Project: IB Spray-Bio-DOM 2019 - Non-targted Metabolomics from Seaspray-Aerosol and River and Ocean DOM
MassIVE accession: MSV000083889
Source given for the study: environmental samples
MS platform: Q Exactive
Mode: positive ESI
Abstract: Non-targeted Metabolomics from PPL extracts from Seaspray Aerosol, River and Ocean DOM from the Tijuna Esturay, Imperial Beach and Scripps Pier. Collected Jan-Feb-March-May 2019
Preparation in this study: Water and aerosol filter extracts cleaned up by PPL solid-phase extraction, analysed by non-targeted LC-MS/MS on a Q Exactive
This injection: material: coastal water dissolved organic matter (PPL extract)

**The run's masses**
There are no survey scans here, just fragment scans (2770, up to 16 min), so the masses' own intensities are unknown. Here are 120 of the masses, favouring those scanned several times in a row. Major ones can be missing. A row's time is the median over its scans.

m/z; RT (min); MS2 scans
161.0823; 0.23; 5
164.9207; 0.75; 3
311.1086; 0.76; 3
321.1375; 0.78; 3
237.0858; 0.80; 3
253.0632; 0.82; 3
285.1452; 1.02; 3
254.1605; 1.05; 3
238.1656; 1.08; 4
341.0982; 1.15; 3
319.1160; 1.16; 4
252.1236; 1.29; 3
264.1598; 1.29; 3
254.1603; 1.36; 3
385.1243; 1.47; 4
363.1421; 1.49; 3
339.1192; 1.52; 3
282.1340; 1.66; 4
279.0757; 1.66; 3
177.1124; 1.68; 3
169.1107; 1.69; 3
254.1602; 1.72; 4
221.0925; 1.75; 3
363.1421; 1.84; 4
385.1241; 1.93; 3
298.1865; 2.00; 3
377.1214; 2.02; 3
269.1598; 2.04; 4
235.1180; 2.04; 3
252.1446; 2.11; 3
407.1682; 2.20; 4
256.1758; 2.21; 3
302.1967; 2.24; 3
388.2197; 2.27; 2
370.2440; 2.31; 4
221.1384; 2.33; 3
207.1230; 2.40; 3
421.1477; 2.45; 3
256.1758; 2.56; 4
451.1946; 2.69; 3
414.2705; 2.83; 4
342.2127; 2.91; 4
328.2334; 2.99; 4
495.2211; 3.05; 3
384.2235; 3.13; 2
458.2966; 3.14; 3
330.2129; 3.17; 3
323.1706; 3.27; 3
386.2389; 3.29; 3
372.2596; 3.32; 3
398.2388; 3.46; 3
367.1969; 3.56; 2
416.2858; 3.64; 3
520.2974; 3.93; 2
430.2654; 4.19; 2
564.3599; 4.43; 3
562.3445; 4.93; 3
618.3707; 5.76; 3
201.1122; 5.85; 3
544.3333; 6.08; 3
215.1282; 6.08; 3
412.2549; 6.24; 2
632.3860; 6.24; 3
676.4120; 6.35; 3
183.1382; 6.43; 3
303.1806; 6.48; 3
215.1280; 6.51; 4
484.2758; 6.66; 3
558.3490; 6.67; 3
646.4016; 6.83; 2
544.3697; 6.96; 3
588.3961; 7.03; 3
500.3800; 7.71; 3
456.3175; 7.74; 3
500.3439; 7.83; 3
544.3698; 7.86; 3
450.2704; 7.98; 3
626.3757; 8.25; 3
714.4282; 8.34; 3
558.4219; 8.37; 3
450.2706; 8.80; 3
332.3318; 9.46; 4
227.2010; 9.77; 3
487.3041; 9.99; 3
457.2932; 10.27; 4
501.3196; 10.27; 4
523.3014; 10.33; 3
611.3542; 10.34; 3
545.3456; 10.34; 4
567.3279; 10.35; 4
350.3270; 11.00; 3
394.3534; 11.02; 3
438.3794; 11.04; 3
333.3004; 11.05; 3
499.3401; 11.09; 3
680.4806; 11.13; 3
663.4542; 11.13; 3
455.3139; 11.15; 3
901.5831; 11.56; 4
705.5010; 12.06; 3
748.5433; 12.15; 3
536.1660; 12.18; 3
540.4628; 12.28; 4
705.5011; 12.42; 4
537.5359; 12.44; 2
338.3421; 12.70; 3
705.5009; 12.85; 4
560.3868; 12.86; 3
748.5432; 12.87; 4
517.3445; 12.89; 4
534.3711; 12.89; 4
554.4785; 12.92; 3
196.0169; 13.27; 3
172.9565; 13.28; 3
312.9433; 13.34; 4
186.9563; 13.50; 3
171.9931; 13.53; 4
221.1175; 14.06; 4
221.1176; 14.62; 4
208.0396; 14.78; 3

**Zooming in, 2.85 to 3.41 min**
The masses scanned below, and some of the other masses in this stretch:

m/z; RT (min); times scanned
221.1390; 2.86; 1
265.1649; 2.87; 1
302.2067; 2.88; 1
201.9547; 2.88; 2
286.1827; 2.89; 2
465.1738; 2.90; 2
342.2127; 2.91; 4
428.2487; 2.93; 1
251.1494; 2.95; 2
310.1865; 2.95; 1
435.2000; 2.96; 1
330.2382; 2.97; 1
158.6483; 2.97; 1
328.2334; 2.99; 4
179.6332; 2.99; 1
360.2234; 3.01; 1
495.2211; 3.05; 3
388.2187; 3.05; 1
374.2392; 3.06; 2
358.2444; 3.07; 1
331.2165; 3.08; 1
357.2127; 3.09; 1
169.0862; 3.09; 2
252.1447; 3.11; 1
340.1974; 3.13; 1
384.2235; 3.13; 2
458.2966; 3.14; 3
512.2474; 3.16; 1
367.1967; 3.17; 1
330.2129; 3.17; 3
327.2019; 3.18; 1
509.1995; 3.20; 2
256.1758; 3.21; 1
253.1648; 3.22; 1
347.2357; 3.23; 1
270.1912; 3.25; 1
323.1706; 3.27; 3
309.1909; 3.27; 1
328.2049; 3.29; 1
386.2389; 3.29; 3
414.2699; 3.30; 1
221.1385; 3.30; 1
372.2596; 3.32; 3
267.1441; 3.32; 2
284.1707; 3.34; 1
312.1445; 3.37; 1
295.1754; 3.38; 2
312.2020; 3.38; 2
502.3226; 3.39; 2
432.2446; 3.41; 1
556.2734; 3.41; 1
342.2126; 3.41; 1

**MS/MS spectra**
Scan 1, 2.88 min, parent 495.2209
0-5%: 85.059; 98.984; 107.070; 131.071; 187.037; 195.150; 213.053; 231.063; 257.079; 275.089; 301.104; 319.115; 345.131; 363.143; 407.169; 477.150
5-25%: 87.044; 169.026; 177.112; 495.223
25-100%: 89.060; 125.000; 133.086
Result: Likely formula C18H39O13P ([M+H]+, ion C18H40O13P+). Class: Organic phosphoric acids and derivatives.
Peak assignments:
- 87.044 = C4H7O2+
- 89.060 = C4H9O2+
- 125.000 = C2H6O4P+
- 169.026 = C4H10O5P+
- 275.089 = C8H20O8P+
- 495.223 = C18H40O13P+ precursor
Possible structures for C18H39O13P [M+H]+ (probability):
- tris[2-[2-(2-hydroxyethoxy)ethoxy]ethyl] phosphate, O=P(OCCOCCOCCO)(OCCOCCOCCO)OCCOCCOCCO (8%)
- O=P(O)(O)OCCOCCOCCOCCOCCOCCOCCOCCOCCO (in silico) (4%)
- none of these (88%)

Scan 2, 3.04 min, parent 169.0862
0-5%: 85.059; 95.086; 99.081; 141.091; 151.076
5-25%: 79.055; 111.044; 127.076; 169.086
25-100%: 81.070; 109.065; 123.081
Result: Likely formula C9H12O3 ([M+H]+, ion C9H13O3+).
Peak assignments:
- 79.055 = C6H7+
- 81.070 = C6H9+
- 109.065 = C7H9O+
- 111.044 = C6H7O2+
- 123.081 = C8H11O+
- 127.076 = C7H11O2+
- 141.091 = C8H13O2+
- 169.086 = C9H13O3+ precursor
Possible structures for C9H12O3 [M+H]+ (probability):
- 3-methyl-2-(3-oxobutyl)-2H-furan-5-one, CC(=O)CCC1OC(=O)C=C1C (14%)
- 3,5-dimethyl-5-(2-oxopropyl)furan-2-one, CC(=O)CC1(C)C=C(C)C(=O)O1 (14%)
- CC(=O)CCC1=C(C)COC1=O (in silico) (5%)
- none of these (67%)

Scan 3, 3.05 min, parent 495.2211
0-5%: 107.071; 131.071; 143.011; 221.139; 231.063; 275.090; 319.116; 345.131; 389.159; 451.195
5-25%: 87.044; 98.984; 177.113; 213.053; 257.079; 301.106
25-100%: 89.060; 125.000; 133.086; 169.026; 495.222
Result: Likely formula C18H39O13P ([M+H]+, ion C18H40O13P+). Class: Organic phosphoric acids and derivatives.
Peak assignments:
- 87.044 = C4H7O2+
- 89.060 = C4H9O2+
- 98.984 = H4O4P+
- 125.000 = C2H6O4P+
- 169.026 = C4H10O5P+
- 213.053 = C6H14O6P+
- 257.079 = C8H18O7P+
- 301.106 = C10H22O8P+
- 495.222 = C18H40O13P+ precursor
Possible structures for C18H39O13P [M+H]+ (probability):
- O=P(O)(O)OCCOCCOCCOCCOCCOCCOCCOCCOCCO (in silico) (19%)
- tris[2-[2-(2-hydroxyethoxy)ethoxy]ethyl] phosphate, O=P(OCCOCCOCCO)(OCCOCCOCCO)OCCOCCOCCO (5%)
- none of these (76%)

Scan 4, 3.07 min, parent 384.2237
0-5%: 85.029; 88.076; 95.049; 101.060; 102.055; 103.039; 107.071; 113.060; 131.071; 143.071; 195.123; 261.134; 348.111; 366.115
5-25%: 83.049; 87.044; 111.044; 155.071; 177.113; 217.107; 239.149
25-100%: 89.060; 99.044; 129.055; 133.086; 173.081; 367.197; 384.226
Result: Likely formula C16H30O9 ([M+NH4]+, ion C16H34NO9+).
Peak assignments:
- 83.049 = C5H7O+
- 87.044 = C4H7O2+
- 89.060 = C4H9O2+
- 99.044 = C5H7O2+
- 111.044 = C6H7O2+
- 113.060 = C6H9O2+
- 129.055 = C6H9O3+
- 155.071 = C8H11O3+
- 173.081 = C8H13O4+
- 239.149 = C10H23O6+
- 367.197 = C16H31O9+
- 384.226 = C16H34NO9+ precursor
Possible structures for C16H30O9 [M+NH4]+ (probability):
- OCCOCCOCCOCCOCCOC1COC2C(O)COC12 (in silico) (17%)
- none of these (83%)

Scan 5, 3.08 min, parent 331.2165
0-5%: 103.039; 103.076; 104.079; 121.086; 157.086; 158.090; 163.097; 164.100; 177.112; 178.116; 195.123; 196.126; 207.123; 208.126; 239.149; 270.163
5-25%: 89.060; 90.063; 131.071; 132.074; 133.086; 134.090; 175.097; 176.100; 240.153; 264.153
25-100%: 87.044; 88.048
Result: Likely formula C13H28O8 ([M+NH4]+, ion C13H32NO8+). What was isolated is the M+1 isotope of that ion.

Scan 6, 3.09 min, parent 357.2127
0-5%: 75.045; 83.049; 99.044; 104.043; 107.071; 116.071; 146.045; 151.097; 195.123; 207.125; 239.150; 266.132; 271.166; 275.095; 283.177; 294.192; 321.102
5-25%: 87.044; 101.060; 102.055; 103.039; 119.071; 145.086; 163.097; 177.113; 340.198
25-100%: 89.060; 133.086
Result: Likely formula C15H32O9 ([M+H]+, ion C15H33O9+). Class: Glycerolipids.
Peak assignments:
- 87.044 = C4H7O2+
- 89.060 = C4H9O2+
- 101.060 = C5H9O2+
- 103.039 = C4H7O3+
- 107.071 = C4H11O3+
- 119.071 = C5H11O3+
- 145.086 = C7H13O3+
- 163.097 = C7H15O4+
Possible structures for C15H32O9 [M+H]+ (probability):
- 1,3-bis[2-[2-(2-hydroxyethoxy)ethoxy]ethoxy]propan-2-ol, OCCOCCOCCOCC(O)COCCOCCOCCO (10%)
- OCCOCCOCCOCCOCC(O)COCCOCCO (in silico) (7%)
- none of these (83%)

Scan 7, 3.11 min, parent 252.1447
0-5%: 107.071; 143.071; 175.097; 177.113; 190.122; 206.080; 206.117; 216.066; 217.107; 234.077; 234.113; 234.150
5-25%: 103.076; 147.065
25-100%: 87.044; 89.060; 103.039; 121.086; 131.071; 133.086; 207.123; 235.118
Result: Likely formula C10H18O6 ([M+NH4]+, ion C10H22NO6+).
Peak assignments:
- 87.044 = C4H7O2+
- 89.060 = C4H9O2+
- 103.039 = C4H7O3+
- 103.076 = C5H11O2+
- 121.086 = C5H13O3+
- 131.071 = C6H11O3+
- 147.065 = C6H11O4+
- 207.123 = C9H19O5+
- 235.118 = C10H19O6+
Possible structures for C10H18O6 [M+NH4]+ (probability):
- O=C1COCCOCCOCCOCCO1 (in silico) (17%)
- OCCOC=COC=COCCOCCO (8%)
- none of these (75%)

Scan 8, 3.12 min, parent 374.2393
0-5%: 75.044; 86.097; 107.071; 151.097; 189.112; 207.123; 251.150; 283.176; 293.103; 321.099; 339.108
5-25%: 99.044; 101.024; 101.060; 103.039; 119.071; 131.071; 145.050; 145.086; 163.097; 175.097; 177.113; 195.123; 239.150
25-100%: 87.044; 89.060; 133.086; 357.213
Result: Comes out with scan 6, and together they fit one molecule, C15H32O9, as [M+H]+ there and [M+NH4]+ here. That would make the ion C15H36NO9+.
Peak assignments:
- 87.044 = C4H7O2+
- 89.060 = C4H9O2+
- 99.044 = C5H7O2+
- 101.024 = C4H5O3+
- 101.060 = C5H9O2+
- 103.039 = C4H7O3+
- 119.071 = C5H11O3+
- 131.071 = C6H11O3+
- 145.050 = C6H9O4+
- 145.086 = C7H13O3+
- 163.097 = C7H15O4+
- 175.097 = C8H15O4+
- 195.123 = C8H19O5+
- 239.150 = C10H23O6+
- 357.213 = C15H33O9+

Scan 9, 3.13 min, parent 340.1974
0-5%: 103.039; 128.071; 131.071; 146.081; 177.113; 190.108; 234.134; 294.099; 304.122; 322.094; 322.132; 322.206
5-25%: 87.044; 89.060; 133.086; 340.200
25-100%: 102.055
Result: Likely formula C14H29NO8 ([M+H]+, ion C14H30NO8+). Class: Carboxylic acids and derivatives.
Peak assignments:
- 87.044 = C4H7O2+
- 89.060 = C4H9O2+
- 102.055 = C4H8NO2+
- 340.200 = C14H30NO8+ precursor

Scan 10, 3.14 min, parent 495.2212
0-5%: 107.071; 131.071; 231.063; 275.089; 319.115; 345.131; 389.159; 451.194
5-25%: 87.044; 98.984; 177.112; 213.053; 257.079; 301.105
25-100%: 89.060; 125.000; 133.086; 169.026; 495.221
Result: Likely formula C18H39O13P ([M+H]+, ion C18H40O13P+).
Peak assignments:
- 87.044 = C4H7O2+
- 89.060 = C4H9O2+
- 98.984 = H4O4P+
- 125.000 = C2H6O4P+
- 169.026 = C4H10O5P+
- 213.053 = C6H14O6P+
- 257.079 = C8H18O7P+
- 301.105 = C10H22O8P+
- 495.221 = C18H40O13P+ precursor
Possible structures for C18H39O13P [M+H]+ (probability):
- O=P(O)(O)OCCOCCOCCOCCOCCOCCOCCOCCOCCO (in silico) (19%)
- tris[2-[2-(2-hydroxyethoxy)ethoxy]ethyl] phosphate, O=P(OCCOCCOCCO)(OCCOCCOCCO)OCCOCCOCCO (5%)
- none of these (76%)

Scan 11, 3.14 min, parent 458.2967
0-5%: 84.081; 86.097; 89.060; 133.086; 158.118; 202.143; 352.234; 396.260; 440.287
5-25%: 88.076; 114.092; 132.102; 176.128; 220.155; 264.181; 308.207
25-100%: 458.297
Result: Best ion formula, uncertain: C20H44NO10+.
Peak assignments:
- 84.081 = C5H10N+
- 88.076 = C4H10NO+
- 89.060 = C4H9O2+
- 114.092 = C6H12NO+
- 132.102 = C6H14NO2+
- 176.128 = C8H18NO3+
- 220.155 = C10H22NO4+
- 264.181 = C12H26NO5+
- 308.207 = C14H30NO6+
- 352.234 = C16H34NO7+
- 396.260 = C18H38NO8+
- 440.287 = C20H42NO9+
- 458.297 = C20H44NO10+ precursor

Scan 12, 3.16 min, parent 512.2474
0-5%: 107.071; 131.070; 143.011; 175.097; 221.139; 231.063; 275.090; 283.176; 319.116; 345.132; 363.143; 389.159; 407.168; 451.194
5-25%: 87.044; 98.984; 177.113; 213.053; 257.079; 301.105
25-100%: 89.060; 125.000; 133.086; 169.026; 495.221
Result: Likely formula C18H39O13P ([M+NH4]+, ion C18H43NO13P+). Class: Organic phosphoric acids and derivatives.
Peak assignments:
- 87.044 = C4H7O2+
- 89.060 = C4H9O2+
- 98.984 = H4O4P+
- 125.000 = C2H6O4P+
- 169.026 = C4H10O5P+
- 213.053 = C6H14O6P+
- 257.079 = C8H18O7P+
- 495.221 = C18H40O13P+
Possible structures for C18H39O13P [M+NH4]+ (probability):
- O=P(O)(O)OCCOCCOCCOCCOCCOCCOCCOCCOCCO (in silico) (22%)
- none of these (78%)

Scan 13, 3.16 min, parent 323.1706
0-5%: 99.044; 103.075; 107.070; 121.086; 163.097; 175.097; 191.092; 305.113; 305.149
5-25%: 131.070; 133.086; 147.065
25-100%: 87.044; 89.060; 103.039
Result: Ion formula C14H27O8+; adduct and structure open.
Peak assignments:
- 87.044 = C4H7O2+
- 89.060 = C4H9O2+
- 103.039 = C4H7O3+
- 131.070 = C6H11O3+
- 147.065 = C6H11O4+
- 191.092 = C8H15O5+

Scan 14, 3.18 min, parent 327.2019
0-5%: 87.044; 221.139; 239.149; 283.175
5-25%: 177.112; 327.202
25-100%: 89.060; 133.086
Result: Ion formula C14H31O8+; adduct and structure open. Class: Organooxygen compounds.
Peak assignments:
- 89.060 = C4H9O2+
- 327.202 = C14H31O8+ precursor

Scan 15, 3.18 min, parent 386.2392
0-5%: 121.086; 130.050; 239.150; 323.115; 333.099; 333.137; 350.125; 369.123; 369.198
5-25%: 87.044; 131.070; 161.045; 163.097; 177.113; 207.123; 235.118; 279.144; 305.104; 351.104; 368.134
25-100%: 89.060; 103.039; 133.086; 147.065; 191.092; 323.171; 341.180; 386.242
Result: Likely formula C16H32O9 ([M+NH4]+, ion C16H36NO9+).
Peak assignments:
- 87.044 = C4H7O2+
- 89.060 = C4H9O2+
- 103.039 = C4H7O3+
- 121.086 = C5H13O3+
- 131.070 = C6H11O3+
- 147.065 = C6H11O4+
- 161.045 = C6H9O5+
- 163.097 = C7H15O4+
- 191.092 = C8H15O5+
- 207.123 = C9H19O5+
- 239.150 = C10H23O6+
- 323.171 = C14H27O8+
- 341.180 = C14H29O9+
- 386.242 = C16H36NO9+ precursor
Possible structures for C16H32O9 [M+NH4]+ (probability):
- CCOC(=O)COCCOCCOCCOCCOCCOCCO (14%)
- none of these (86%)

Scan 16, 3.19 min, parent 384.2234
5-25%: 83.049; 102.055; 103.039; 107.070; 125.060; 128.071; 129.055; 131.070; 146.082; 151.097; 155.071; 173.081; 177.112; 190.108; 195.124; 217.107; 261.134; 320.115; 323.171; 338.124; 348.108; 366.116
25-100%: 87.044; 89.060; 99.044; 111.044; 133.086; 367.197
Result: Ion formula C16H34NO9+; adduct and structure open.
Peak assignments:
- 83.049 = C5H7O+
- 87.044 = C4H7O2+
- 89.060 = C4H9O2+
- 99.044 = C5H7O2+
- 103.039 = C4H7O3+
- 107.070 = C4H11O3+
- 111.044 = C6H7O2+
- 125.060 = C7H9O2+
- 129.055 = C6H9O3+
- 131.070 = C6H11O3+
- 151.097 = C6H15O4+
- 155.071 = C8H11O3+
- 173.081 = C8H13O4+
- 190.108 = C8H16NO4+
- 195.124 = C8H19O5+
- 323.171 = C14H27O8+
- 367.197 = C16H31O9+

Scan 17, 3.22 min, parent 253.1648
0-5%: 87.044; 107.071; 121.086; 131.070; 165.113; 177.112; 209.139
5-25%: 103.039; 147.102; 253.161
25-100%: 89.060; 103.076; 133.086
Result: Ion formula C11H25O6+; adduct and structure open. Class: Organooxygen compounds.
Peak assignments:
- 89.060 = C4H9O2+
- 103.039 = C4H7O3+
- 103.076 = C5H11O2+
- 147.102 = C7H15O3+

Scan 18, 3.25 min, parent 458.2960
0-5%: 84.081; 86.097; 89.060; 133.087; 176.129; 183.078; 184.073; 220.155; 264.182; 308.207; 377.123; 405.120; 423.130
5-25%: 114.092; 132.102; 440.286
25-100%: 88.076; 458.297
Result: Best ion formula, uncertain: C20H44NO10+.
Peak assignments:
- 88.076 = C4H10NO+
- 89.060 = C4H9O2+
- 114.092 = C6H12NO+
- 132.102 = C6H14NO2+
- 440.286 = C20H42NO9+
- 458.297 = C20H44NO10+ precursor

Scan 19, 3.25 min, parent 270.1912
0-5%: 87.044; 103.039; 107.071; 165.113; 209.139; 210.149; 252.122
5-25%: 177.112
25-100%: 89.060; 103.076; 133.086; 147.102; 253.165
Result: C11H24O6, seen as [M+NH4]+; assigned to 2,5,8,11,14-Pentaoxahexadecan-16-ol, COCCOCCOCCOCCOCCO. Class: Organooxygen compounds.
Peak assignments:
- 89.060 = C4H9O2+
- 103.076 = C5H11O2+ (piece *CCOCCOC)
- 147.102 = C7H15O3+ (piece *CCOCCOCCOC)
- 253.165 = C11H25O6+
Possible structures for C11H24O6 [M+NH4]+ (probability):
- 2,5,8,11,14-Pentaoxahexadecan-16-ol, COCCOCCOCCOCCOCCO (95%)
- none of these (5%)

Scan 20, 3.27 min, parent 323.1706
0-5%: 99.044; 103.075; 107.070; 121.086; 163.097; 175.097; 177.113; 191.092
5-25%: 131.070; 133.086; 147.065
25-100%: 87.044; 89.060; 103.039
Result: Ion formula C14H27O8+; adduct and structure open.
Peak assignments:
- 87.044 = C4H7O2+
- 89.060 = C4H9O2+
- 103.039 = C4H7O3+
- 103.075 = C5H11O2+
- 131.070 = C6H11O3+
- 147.065 = C6H11O4+
- 191.092 = C8H15O5+
Possible structures for C14H26O8 [M+H]+ (probability):
- 1,4,7,10,13,16,19-heptaoxacyclohenicosan-2-one, O=C1COCCOCCOCCOCCOCCOCCO1 (43%)
- none of these (57%)

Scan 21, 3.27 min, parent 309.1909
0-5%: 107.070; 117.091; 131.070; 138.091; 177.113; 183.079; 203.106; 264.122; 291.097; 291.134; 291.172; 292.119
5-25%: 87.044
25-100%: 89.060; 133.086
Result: Likely formula C14H28O7 ([M+H]+, ion C14H29O7+).
Peak assignments:
- 87.044 = C4H7O2+
- 89.060 = C4H9O2+
Possible structures (probability):
- 21-Crown-7, C1COCCOCCOCCOCCOCCOCCO1 as [M+H]+ (41%)
- heptaethylene glycol, OCCOCCOCCOCCOCCOCCOCCO as [M+H-H2O]+ (40%)
- none of these (19%)

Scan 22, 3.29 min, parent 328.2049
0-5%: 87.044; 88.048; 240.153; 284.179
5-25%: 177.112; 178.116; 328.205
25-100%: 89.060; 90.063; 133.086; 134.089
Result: C14H30O8, seen as [M+H]+; assigned to heptaethylene glycol, OCCOCCOCCOCCOCCOCCOCCO. Class: Organooxygen compounds. What was isolated is the M+1 isotope of that ion.

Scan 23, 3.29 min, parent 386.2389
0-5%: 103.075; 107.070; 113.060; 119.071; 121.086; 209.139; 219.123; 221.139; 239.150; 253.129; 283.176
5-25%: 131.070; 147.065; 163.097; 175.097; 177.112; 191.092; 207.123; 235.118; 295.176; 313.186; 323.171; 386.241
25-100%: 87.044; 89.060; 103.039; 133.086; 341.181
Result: Likely formula C16H32O9 ([M+NH4]+, ion C16H36NO9+).
Peak assignments:
- 87.044 = C4H7O2+
- 89.060 = C4H9O2+
- 103.039 = C4H7O3+
- 103.075 = C5H11O2+
- 107.070 = C4H11O3+
- 121.086 = C5H13O3+
- 131.070 = C6H11O3+
- 147.065 = C6H11O4+
- 163.097 = C7H15O4+
- 175.097 = C8H15O4+
- 191.092 = C8H15O5+
- 207.123 = C9H19O5+
- 295.176 = C13H27O7+
- 313.186 = C13H29O8+
- 323.171 = C14H27O8+
- 341.181 = C14H29O9+
- 386.241 = C16H36NO9+ precursor
Possible structures for C16H32O9 [M+NH4]+ (probability):
- CCOC(=O)COCCOCCOCCOCCOCCOCCO (14%)
- none of these (86%)

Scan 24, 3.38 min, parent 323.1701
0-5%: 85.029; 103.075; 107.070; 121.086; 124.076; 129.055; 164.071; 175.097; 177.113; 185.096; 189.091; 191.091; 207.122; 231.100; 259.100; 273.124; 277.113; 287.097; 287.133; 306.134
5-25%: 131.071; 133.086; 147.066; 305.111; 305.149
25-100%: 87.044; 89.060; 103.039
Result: Ion formula C14H27O8+; adduct and structure open.
Peak assignments:
- 85.029 = C4H5O2+
- 87.044 = C4H7O2+
- 89.060 = C4H9O2+
- 103.039 = C4H7O3+
- 103.075 = C5H11O2+
- 121.086 = C5H13O3+
- 131.071 = C6H11O3+
- 147.066 = C6H11O4+
Possible structures for C14H26O8 [M+H]+ (probability):
- 1,4,7,10,13,16,19-heptaoxacyclohenicosan-2-one, O=C1COCCOCCOCCOCCOCCOCCO1 (43%)
- none of these (57%)

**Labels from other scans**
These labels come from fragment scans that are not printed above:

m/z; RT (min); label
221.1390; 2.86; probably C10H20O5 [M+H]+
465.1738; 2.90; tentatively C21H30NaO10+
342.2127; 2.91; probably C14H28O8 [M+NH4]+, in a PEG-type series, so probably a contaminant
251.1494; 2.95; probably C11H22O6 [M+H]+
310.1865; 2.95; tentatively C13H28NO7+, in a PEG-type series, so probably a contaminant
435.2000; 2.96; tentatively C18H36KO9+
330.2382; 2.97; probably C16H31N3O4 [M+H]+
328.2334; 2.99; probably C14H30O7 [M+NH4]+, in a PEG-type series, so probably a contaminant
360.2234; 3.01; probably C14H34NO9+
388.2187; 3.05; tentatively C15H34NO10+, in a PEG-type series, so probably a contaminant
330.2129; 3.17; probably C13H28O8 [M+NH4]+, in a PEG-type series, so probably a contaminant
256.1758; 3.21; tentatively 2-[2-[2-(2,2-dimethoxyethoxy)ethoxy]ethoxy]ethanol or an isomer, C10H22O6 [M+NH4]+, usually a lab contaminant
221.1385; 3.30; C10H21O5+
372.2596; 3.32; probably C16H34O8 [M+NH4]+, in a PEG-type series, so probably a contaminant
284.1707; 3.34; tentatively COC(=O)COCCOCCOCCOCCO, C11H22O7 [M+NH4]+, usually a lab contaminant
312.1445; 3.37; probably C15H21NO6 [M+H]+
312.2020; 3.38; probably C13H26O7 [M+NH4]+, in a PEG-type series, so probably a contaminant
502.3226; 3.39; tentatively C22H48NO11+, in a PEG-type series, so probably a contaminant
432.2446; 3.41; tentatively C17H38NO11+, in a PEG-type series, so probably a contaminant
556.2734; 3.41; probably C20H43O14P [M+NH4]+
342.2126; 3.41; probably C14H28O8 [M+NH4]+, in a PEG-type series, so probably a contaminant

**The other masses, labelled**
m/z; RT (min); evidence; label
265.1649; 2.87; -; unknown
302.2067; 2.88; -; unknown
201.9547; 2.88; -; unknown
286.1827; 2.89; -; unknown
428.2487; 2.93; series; likely a PEG-type polymer or detergent, in a series with steps of C2H4O
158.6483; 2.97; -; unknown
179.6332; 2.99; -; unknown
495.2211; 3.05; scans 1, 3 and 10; probably C18H39O13P [M+H]+, in a PEG-type series, so probably a contaminant
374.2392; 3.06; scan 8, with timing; probably [M+NH4]+ of the molecule that gives 357.2127 (C15H32O9), in a PEG-type series, so probably a contaminant
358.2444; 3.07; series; likely a PEG-type polymer or detergent, in a series with steps of C2H4O
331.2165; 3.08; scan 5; perhaps an isotope peak of C13H32NO8+
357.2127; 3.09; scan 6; probably C15H32O9 [M+H]+, in a PEG-type series, so probably a contaminant
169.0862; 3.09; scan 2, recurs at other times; probably C9H12O3 [M+H]+ (perhaps background, or a peak's tail)
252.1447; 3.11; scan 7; probably C10H18O6 [M+NH4]+, in a PEG-type series, so probably a contaminant
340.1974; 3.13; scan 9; probably C14H29NO8 [M+H]+, in a PEG-type series, so probably a contaminant
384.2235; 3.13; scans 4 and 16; probably C16H30O9 [M+NH4]+, in a PEG-type series, so probably a contaminant
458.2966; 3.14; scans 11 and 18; tentatively C20H44NO10+, in a PEG-type series, so probably a contaminant
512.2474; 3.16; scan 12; probably C18H39O13P [M+NH4]+
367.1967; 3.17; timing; probably [M+H]+ of the molecule that gives 384.2235 (C16H30O9), in a PEG-type series, so probably a contaminant
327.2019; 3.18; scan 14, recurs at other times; C14H31O8+ (perhaps background, or a peak's tail)
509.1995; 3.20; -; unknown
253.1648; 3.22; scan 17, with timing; probably [M+H]+ of the molecule that gives 270.1912 (2,5,8,11,14-Pentaoxahexadecan-16-ol), usually a lab contaminant
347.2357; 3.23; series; likely a PEG-type polymer or detergent, in a series with steps of C2H4O
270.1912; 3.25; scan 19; 2,5,8,11,14-Pentaoxahexadecan-16-ol, C11H24O6 [M+NH4]+, usually a lab contaminant
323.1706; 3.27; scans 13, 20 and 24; C14H27O8+, in a PEG-type series, so probably a contaminant
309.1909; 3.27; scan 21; probably C14H28O7 [M+H]+
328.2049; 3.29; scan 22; perhaps an isotope peak of C14H31O8+
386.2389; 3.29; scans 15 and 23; probably C16H32O9 [M+NH4]+, in a PEG-type series, so probably a contaminant
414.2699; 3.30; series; likely a PEG-type polymer or detergent, in a series with steps of C2H4O
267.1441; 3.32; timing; probably [M+H]+ of the molecule that gives 284.1707 (tentatively COC(=O)COCCOCCOCCOCCO), usually a lab contaminant
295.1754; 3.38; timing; probably [M+H]+ of the molecule that gives 312.2020 (C13H26O7), in a PEG-type series, so probably a contaminant

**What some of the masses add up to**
- At 3.09 min, 2 masses probably come from one molecule, C15H32O9, in a PEG-type series, so probably a contaminant: 357.2127 [M+H]+ and 374.2392 [M+NH4]+.
- At 3.13 min, 2 masses probably come from one molecule, C16H30O9, in a PEG-type series, so probably a contaminant: 384.2235 [M+NH4]+ and 367.1967 [M+H]+.
- At 3.25 min, 2 masses probably come from one molecule, 2,5,8,11,14-Pentaoxahexadecan-16-ol (C11H24O6), usually a lab contaminant: 270.1912 [M+NH4]+ and 253.1648 [M+H]+.
- At 3.34 min, 2 masses probably come from one molecule, tentatively COC(=O)COCCOCCOCCOCCO (C11H22O7), usually a lab contaminant: 284.1707 [M+NH4]+ and 267.1441 [M+H]+.
- At 3.38 min, 2 masses probably come from one molecule, C13H26O7, in a PEG-type series, so probably a contaminant: 312.2020 [M+NH4]+ and 295.1754 [M+H]+.